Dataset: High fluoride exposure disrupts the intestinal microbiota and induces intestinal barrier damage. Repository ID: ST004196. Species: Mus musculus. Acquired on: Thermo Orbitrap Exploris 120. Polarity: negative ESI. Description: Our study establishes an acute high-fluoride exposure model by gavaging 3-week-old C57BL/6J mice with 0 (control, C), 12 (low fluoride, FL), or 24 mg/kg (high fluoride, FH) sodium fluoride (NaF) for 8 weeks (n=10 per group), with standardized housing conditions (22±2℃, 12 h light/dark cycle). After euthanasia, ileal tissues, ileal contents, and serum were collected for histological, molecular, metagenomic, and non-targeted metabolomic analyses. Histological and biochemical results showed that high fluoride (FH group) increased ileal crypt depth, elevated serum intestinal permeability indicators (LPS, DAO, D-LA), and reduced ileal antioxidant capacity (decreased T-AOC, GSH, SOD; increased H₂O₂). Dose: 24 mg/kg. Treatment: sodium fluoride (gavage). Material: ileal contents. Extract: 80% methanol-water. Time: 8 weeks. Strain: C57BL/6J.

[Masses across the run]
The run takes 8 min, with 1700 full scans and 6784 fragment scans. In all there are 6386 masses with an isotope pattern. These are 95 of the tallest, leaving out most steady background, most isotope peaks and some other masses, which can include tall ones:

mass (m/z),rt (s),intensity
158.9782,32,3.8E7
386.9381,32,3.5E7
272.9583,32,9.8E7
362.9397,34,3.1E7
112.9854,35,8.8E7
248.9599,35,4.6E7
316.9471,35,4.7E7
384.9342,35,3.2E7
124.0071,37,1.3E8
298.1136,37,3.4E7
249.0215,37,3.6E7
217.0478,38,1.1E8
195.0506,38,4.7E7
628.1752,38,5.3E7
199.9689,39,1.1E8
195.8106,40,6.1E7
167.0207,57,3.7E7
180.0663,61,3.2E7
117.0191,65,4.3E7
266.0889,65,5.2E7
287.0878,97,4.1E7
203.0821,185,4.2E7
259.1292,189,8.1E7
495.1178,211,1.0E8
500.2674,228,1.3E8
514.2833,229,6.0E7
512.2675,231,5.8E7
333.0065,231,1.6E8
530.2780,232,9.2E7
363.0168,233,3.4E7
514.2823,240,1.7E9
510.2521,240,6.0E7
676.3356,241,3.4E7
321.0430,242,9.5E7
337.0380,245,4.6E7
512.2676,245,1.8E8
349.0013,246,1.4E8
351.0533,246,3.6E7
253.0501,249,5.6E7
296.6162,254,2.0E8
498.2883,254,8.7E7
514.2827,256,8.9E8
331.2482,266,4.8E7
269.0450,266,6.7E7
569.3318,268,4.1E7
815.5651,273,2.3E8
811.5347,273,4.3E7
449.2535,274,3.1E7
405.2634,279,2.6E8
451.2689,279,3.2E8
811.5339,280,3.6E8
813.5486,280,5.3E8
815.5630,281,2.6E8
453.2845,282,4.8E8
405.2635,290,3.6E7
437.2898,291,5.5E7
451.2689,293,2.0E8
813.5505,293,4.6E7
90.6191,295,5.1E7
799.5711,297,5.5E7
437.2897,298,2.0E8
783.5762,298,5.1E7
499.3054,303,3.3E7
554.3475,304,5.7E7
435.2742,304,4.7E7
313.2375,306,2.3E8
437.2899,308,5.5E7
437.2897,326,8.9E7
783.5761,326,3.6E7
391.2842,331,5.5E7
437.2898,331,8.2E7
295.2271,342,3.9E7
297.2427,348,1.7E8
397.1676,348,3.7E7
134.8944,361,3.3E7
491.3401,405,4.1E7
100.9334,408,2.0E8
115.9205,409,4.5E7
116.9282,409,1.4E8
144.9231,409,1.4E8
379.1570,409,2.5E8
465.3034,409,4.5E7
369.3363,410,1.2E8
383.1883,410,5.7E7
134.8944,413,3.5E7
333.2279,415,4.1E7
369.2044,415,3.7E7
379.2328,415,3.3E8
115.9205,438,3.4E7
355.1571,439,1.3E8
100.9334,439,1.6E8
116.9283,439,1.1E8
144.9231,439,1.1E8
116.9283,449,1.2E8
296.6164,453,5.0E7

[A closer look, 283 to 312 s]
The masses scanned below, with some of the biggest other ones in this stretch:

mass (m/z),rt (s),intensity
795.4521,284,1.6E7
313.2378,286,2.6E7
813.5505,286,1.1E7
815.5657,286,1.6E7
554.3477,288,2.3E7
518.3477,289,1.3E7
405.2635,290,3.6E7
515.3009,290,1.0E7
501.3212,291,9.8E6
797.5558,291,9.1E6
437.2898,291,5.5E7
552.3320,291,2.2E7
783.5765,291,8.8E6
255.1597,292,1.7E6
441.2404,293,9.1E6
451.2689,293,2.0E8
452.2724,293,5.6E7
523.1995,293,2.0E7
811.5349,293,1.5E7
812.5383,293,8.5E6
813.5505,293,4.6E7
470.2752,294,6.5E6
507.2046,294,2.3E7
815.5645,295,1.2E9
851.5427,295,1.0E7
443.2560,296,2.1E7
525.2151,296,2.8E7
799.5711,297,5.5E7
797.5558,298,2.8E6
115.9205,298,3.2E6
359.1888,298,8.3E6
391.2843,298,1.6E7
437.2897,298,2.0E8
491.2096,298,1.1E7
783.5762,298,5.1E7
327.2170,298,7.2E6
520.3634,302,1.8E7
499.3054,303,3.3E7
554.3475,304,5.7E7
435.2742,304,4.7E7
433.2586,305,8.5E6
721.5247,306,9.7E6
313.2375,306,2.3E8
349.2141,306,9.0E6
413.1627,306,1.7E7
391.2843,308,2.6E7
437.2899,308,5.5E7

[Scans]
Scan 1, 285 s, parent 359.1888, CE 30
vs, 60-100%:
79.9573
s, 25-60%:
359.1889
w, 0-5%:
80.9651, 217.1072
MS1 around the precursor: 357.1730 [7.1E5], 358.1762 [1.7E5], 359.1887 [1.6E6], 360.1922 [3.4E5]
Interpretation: Ion formula probably C18H31O5S-.
Possible structures for C18H32O5S [M-H]- (probability):
- 12-sulfooctadeca-9,12-dienoic acid, CCCCCC=C(CC=CCCCCCCCC(=O)O)S(=O)(=O)O 0.41
- other 0.59

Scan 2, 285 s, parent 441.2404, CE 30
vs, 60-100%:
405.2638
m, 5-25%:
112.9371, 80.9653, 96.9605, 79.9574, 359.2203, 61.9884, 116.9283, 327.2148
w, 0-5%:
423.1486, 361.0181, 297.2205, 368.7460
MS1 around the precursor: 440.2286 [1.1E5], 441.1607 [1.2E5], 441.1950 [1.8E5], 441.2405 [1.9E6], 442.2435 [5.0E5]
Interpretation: Ion C24H38ClO5-, likely [M+Cl]- of C24H38O5; structure open. A better scan would help confirm this.
Annotated peaks:
- 405.2638 = C24H37O5- loss of HCl

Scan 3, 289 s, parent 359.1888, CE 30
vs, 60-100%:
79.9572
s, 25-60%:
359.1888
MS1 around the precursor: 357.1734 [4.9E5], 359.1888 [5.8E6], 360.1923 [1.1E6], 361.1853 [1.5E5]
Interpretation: Ion formula probably C18H31O5S-.
Possible structures for C18H32O5S [M-H]- (probability):
- 12-sulfooctadeca-9,12-dienoic acid, CCCCCC=C(CC=CCCCCCCCC(=O)O)S(=O)(=O)O 0.18
- 2-sulfooctadeca-9,12-dienoic acid, CCCCCC=CCC=CCCCCCCC(C(=O)O)S(=O)(=O)O 0.05
- other 0.77

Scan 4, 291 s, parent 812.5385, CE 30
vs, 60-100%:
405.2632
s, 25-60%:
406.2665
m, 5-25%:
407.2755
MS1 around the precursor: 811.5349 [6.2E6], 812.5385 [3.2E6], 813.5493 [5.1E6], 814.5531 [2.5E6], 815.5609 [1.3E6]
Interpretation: Ion formula C48H75O10-; adduct and structure open. The selected precursor is its M+1 isotope peak.

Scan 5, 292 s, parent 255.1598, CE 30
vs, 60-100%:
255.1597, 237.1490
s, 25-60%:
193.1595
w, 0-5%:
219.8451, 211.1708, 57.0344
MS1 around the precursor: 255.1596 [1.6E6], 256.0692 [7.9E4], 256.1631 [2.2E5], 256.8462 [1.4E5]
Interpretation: Ion C14H23O4-, likely [M-H]- of C14H24O4; structure open. Likely class: Fatty Acyls.
Annotated peaks:
- 193.1595 = C13H21O- loss of CH2O3
- 237.1490 = C14H21O3- loss of H2O
- 255.1597 = C14H23O4- (precursor)

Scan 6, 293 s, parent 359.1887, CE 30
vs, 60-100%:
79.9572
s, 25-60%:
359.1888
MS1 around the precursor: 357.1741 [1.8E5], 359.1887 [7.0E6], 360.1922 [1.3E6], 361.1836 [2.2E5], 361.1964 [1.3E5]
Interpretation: Ion formula probably C18H31O5S-.
Possible structures for C18H32O5S [M-H]- (probability):
- 12-sulfooctadeca-9,12-dienoic acid, CCCCCC=C(CC=CCCCCCCCC(=O)O)S(=O)(=O)O 0.18
- 2-sulfooctadeca-9,12-dienoic acid, CCCCCC=CCC=CCCCCCCC(C(=O)O)S(=O)(=O)O 0.05
- other 0.77

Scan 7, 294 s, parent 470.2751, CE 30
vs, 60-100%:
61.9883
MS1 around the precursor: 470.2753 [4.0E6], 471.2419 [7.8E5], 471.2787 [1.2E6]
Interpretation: Ion formula probably C24H40NO8-. A better scan would help confirm this.

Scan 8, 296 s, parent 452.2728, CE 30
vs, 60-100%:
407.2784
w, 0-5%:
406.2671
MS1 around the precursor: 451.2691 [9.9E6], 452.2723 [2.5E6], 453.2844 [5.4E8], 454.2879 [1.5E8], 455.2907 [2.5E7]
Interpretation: Ion formula C25H39O7-; adduct and structure open. Likely class: Steroids and steroid derivatives. The selected precursor is its M+1 isotope peak.

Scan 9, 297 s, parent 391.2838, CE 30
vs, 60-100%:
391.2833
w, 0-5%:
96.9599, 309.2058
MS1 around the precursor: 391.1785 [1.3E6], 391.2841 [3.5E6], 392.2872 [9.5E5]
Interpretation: Ion formula C24H39O4-; adduct and structure open. Another ion of the same compound would help confirm this.

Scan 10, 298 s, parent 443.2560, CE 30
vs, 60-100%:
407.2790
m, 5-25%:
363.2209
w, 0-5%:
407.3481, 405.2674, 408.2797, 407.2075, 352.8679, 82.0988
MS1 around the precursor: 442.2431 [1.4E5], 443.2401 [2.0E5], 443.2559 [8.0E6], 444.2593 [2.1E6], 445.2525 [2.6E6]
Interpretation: Tentatively cholic acid, CC(CCC(=O)O)C1CCC2C3C(O)CC4CC(O)CCC4(C)C3CC(O)C12C (C24H40O5, [M+Cl]-). Likely class: Steroids and steroid derivatives.
Possible structures for C24H40O5 [M+Cl]- (probability):
- cholic acid, CC(CCC(=O)O)C1CCC2C3C(O)CC4CC(O)CCC4(C)C3CC(O)C12C 0.61
- 3alpha,11beta,12beta-Trihydroxy-5beta-cholan-24-oic Acid, CC(CCC(=O)O)C1CCC2C3CCC4CC(O)CCC4(C)C3C(O)C(O)C12C 0.07
- Muricholic acid, CC(CCC(=O)O)C1CCC2C3C(O)C(O)C4CC(O)CCC4(C)C3CCC12C 0.07
- 1,3,12-Trihydroxycholan-24-oic acid, CC(CCC(=O)O)C1CCC2C3CCC4CC(O)CC(O)C4(C)C3CC(O)C12C 0.05
- CC(CCC(=O)O)C1CCC2C3C(O)CC4CC(O)CCC4(C)C3C(O)CC12C 0.04
- other 0.16
Annotated peaks:
- 407.2790 = C24H39O5- loss of HCl

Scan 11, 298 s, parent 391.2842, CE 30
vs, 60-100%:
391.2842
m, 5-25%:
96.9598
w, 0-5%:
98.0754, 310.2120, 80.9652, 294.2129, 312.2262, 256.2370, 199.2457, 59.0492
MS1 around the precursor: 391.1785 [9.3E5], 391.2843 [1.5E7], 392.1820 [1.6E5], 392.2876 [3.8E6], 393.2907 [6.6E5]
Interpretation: Ion formula C24H39O4-; adduct and structure open. Another ion of the same compound would help confirm this.

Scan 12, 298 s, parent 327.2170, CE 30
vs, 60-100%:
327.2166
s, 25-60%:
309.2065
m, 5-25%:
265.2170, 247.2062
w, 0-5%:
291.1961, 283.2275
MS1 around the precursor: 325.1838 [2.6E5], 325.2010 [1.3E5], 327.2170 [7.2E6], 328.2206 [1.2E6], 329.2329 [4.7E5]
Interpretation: Ion C18H31O5-, likely [M-H]- of C18H32O5; structure open.
Annotated peaks:
- 247.2062 = C17H27O- loss of CH4O4
- 265.2170 = C17H29O2- loss of CH2O3
- 291.1961 = C18H27O3- loss of 2 H2O
- 309.2065 = C18H29O4- loss of H2O
- 327.2166 = C18H31O5- (precursor)

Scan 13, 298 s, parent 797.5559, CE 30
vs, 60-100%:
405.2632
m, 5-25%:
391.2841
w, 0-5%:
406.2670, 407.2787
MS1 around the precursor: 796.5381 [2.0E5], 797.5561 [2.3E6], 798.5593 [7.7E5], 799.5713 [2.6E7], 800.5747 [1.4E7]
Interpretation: Ion formula probably C48H77O9-.
Annotated peaks:
- 391.2841 = C24H39O4-
- 405.2632 = C24H37O5-

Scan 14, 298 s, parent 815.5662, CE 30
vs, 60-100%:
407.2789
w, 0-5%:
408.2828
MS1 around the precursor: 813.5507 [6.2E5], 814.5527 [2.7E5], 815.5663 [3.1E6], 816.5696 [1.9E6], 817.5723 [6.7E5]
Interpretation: Elutes with scan 10, and the two masses fit one molecule, C24H40O5, as [M+Cl]- there and [2M-H]- here. That would make the ion C48H79O10-.
Annotated peaks:
- 407.2789 = C24H39O5-

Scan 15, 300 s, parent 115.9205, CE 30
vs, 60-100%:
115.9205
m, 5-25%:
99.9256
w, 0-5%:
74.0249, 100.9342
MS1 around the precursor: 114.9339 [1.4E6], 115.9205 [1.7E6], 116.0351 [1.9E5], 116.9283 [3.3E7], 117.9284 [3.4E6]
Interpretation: Likely inorganic or metal-containing ion. A better scan would help confirm this.

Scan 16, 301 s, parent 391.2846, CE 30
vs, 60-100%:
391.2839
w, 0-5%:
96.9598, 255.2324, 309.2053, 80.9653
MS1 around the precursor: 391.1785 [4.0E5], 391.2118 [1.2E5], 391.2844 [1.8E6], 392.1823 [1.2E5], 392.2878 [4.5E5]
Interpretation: Ion formula C24H39O4-; adduct and structure open. A better scan would help confirm this.

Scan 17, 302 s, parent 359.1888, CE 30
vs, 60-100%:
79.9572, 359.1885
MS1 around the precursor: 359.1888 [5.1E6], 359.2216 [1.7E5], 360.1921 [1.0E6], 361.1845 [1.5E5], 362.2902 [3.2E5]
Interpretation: Ion formula probably C18H31O5S-.
Possible structures for C18H32O5S [M-H]- (probability):
- 12-sulfooctadeca-9,12-dienoic acid, CCCCCC=C(CC=CCCCCCCCC(=O)O)S(=O)(=O)O 0.18
- 2-sulfooctadeca-9,12-dienoic acid, CCCCCC=CCC=CCCCCCCC(C(=O)O)S(=O)(=O)O 0.05
- other 0.77

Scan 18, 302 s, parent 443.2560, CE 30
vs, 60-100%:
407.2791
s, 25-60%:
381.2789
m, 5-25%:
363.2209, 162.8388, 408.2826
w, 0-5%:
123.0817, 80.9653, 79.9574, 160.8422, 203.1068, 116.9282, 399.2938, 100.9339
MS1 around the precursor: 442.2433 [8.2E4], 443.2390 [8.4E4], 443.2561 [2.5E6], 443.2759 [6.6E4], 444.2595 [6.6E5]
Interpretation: Tentatively cholic acid, CC(CCC(=O)O)C1CCC2C3C(O)CC4CC(O)CCC4(C)C3CC(O)C12C (C24H40O5, [M+Cl]-). Likely class: Steroids and steroid derivatives.
Possible structures for C24H40O5 [M+Cl]- (probability):
- cholic acid, CC(CCC(=O)O)C1CCC2C3C(O)CC4CC(O)CCC4(C)C3CC(O)C12C 0.59
- 3alpha,11beta,12beta-Trihydroxy-5beta-cholan-24-oic Acid, CC(CCC(=O)O)C1CCC2C3CCC4CC(O)CCC4(C)C3C(O)C(O)C12C 0.07
- Muricholic acid, CC(CCC(=O)O)C1CCC2C3C(O)C(O)C4CC(O)CCC4(C)C3CCC12C 0.07
- 1,3,12-Trihydroxycholan-24-oic acid, CC(CCC(=O)O)C1CCC2C3CCC4CC(O)CC(O)C4(C)C3CC(O)C12C 0.05
- CC(CCC(=O)O)C1CCC2C3C(O)CC4CC(O)CCC4(C)C3C(O)CC12C 0.04
- other 0.18
Annotated peaks:
- 123.0817 = C8H11O-
- 407.2791 = C24H39O5- loss of HCl

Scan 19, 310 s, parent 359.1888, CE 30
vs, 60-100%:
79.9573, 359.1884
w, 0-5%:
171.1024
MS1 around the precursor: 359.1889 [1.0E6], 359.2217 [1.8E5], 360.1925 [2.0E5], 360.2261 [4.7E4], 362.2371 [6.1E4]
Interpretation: Ion C18H31O5S-, likely [M-H]- of C18H32O5S; structure open. Likely class: Fatty Acyls.
Possible structures for C18H32O5S [M-H]- (probability):
- 12-sulfooctadeca-9,12-dienoic acid, CCCCCC=C(CC=CCCCCCCCC(=O)O)S(=O)(=O)O 0.17
- CCCCCC=CC=CC(CCCCCCCC(=O)O)S(=O)(=O)O (in silico) 0.09
- 2-sulfooctadeca-9,12-dienoic acid, CCCCCC=CCC=CCCCCCCC(C(=O)O)S(=O)(=O)O 0.03
- CCCCCC=CC(C=CCCCCCCCC(=O)O)S(=O)(=O)O (in silico) 0.03
- other 0.68
Annotated peaks:
- 171.1024 = C9H15O3-
- 359.1884 = C18H31O5S- (precursor)

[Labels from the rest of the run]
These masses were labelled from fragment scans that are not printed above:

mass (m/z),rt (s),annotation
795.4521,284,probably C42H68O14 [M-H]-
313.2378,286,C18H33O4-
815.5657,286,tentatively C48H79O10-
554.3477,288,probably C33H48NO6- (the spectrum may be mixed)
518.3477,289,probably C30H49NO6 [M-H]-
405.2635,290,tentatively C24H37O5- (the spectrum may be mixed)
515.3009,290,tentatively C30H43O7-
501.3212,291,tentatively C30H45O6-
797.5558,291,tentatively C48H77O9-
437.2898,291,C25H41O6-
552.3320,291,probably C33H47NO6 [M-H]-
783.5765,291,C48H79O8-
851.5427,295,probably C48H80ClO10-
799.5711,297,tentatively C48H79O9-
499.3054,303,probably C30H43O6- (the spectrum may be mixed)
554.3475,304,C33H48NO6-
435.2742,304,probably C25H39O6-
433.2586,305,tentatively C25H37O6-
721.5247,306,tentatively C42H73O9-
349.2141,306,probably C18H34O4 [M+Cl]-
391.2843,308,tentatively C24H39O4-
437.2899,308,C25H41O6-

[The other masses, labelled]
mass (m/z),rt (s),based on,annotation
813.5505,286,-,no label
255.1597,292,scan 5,probably C14H24O4 [M-H]-
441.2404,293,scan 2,probably C24H38O5 [M+Cl]-
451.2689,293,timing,probably [M+HCOO]- of the molecule that gives 441.2404 (C24H38O5)
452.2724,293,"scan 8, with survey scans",probably an isotope peak of 451.2689
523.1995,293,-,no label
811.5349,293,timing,probably [2M-H]- of the molecule that gives 441.2404 (C24H38O5)
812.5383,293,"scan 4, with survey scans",probably an isotope peak of 811.5349
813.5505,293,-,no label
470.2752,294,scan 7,tentatively C24H40NO8-
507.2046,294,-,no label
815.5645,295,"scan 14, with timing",probably [2M-H]- of the molecule that gives 443.2560 (tentatively cholic acid)
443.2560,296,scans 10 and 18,"tentatively cholic acid, C24H40O5 [M+Cl]-"
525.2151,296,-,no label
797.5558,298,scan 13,tentatively C48H77O9-
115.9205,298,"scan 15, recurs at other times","probably an inorganic or metal-containing ion (perhaps background, or a peak's tail)"
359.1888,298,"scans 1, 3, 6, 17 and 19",probably C18H32O5S [M-H]-
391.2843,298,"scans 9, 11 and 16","probably C24H39O4-, which with 437.2897 and 783.5762 fits [M-H]- of C24H40O4"
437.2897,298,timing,probably [M+HCOO]- of the molecule that gives 391.2843 (C24H40O4)
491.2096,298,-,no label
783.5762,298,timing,probably [2M-H]- of the molecule that gives 391.2843 (C24H40O4)
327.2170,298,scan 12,probably C18H32O5 [M-H]-
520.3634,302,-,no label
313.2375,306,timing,probably [M-H]- of the molecule that gives 349.2141 (C18H34O4)
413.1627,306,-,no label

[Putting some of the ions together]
- At 293 s, 3 masses probably come from one molecule, C24H38O5: 441.2404 [M+Cl]-, 451.2689 [M+HCOO]- and 811.5349 [2M-H]-.
- At 296 s, 2 masses probably come from one molecule, tentatively cholic acid (C24H40O5): 443.2560 [M+Cl]- and 815.5645 [2M-H]-.
- At 298 s, 3 masses probably come from one molecule, C24H40O4: 391.2843 [M-H]-, 437.2897 [M+HCOO]- and 783.5762 [2M-H]-.
- At 306 s, 2 masses probably come from one molecule, C18H34O4: 349.2141 [M+Cl]- and 313.2375 [M-H]-.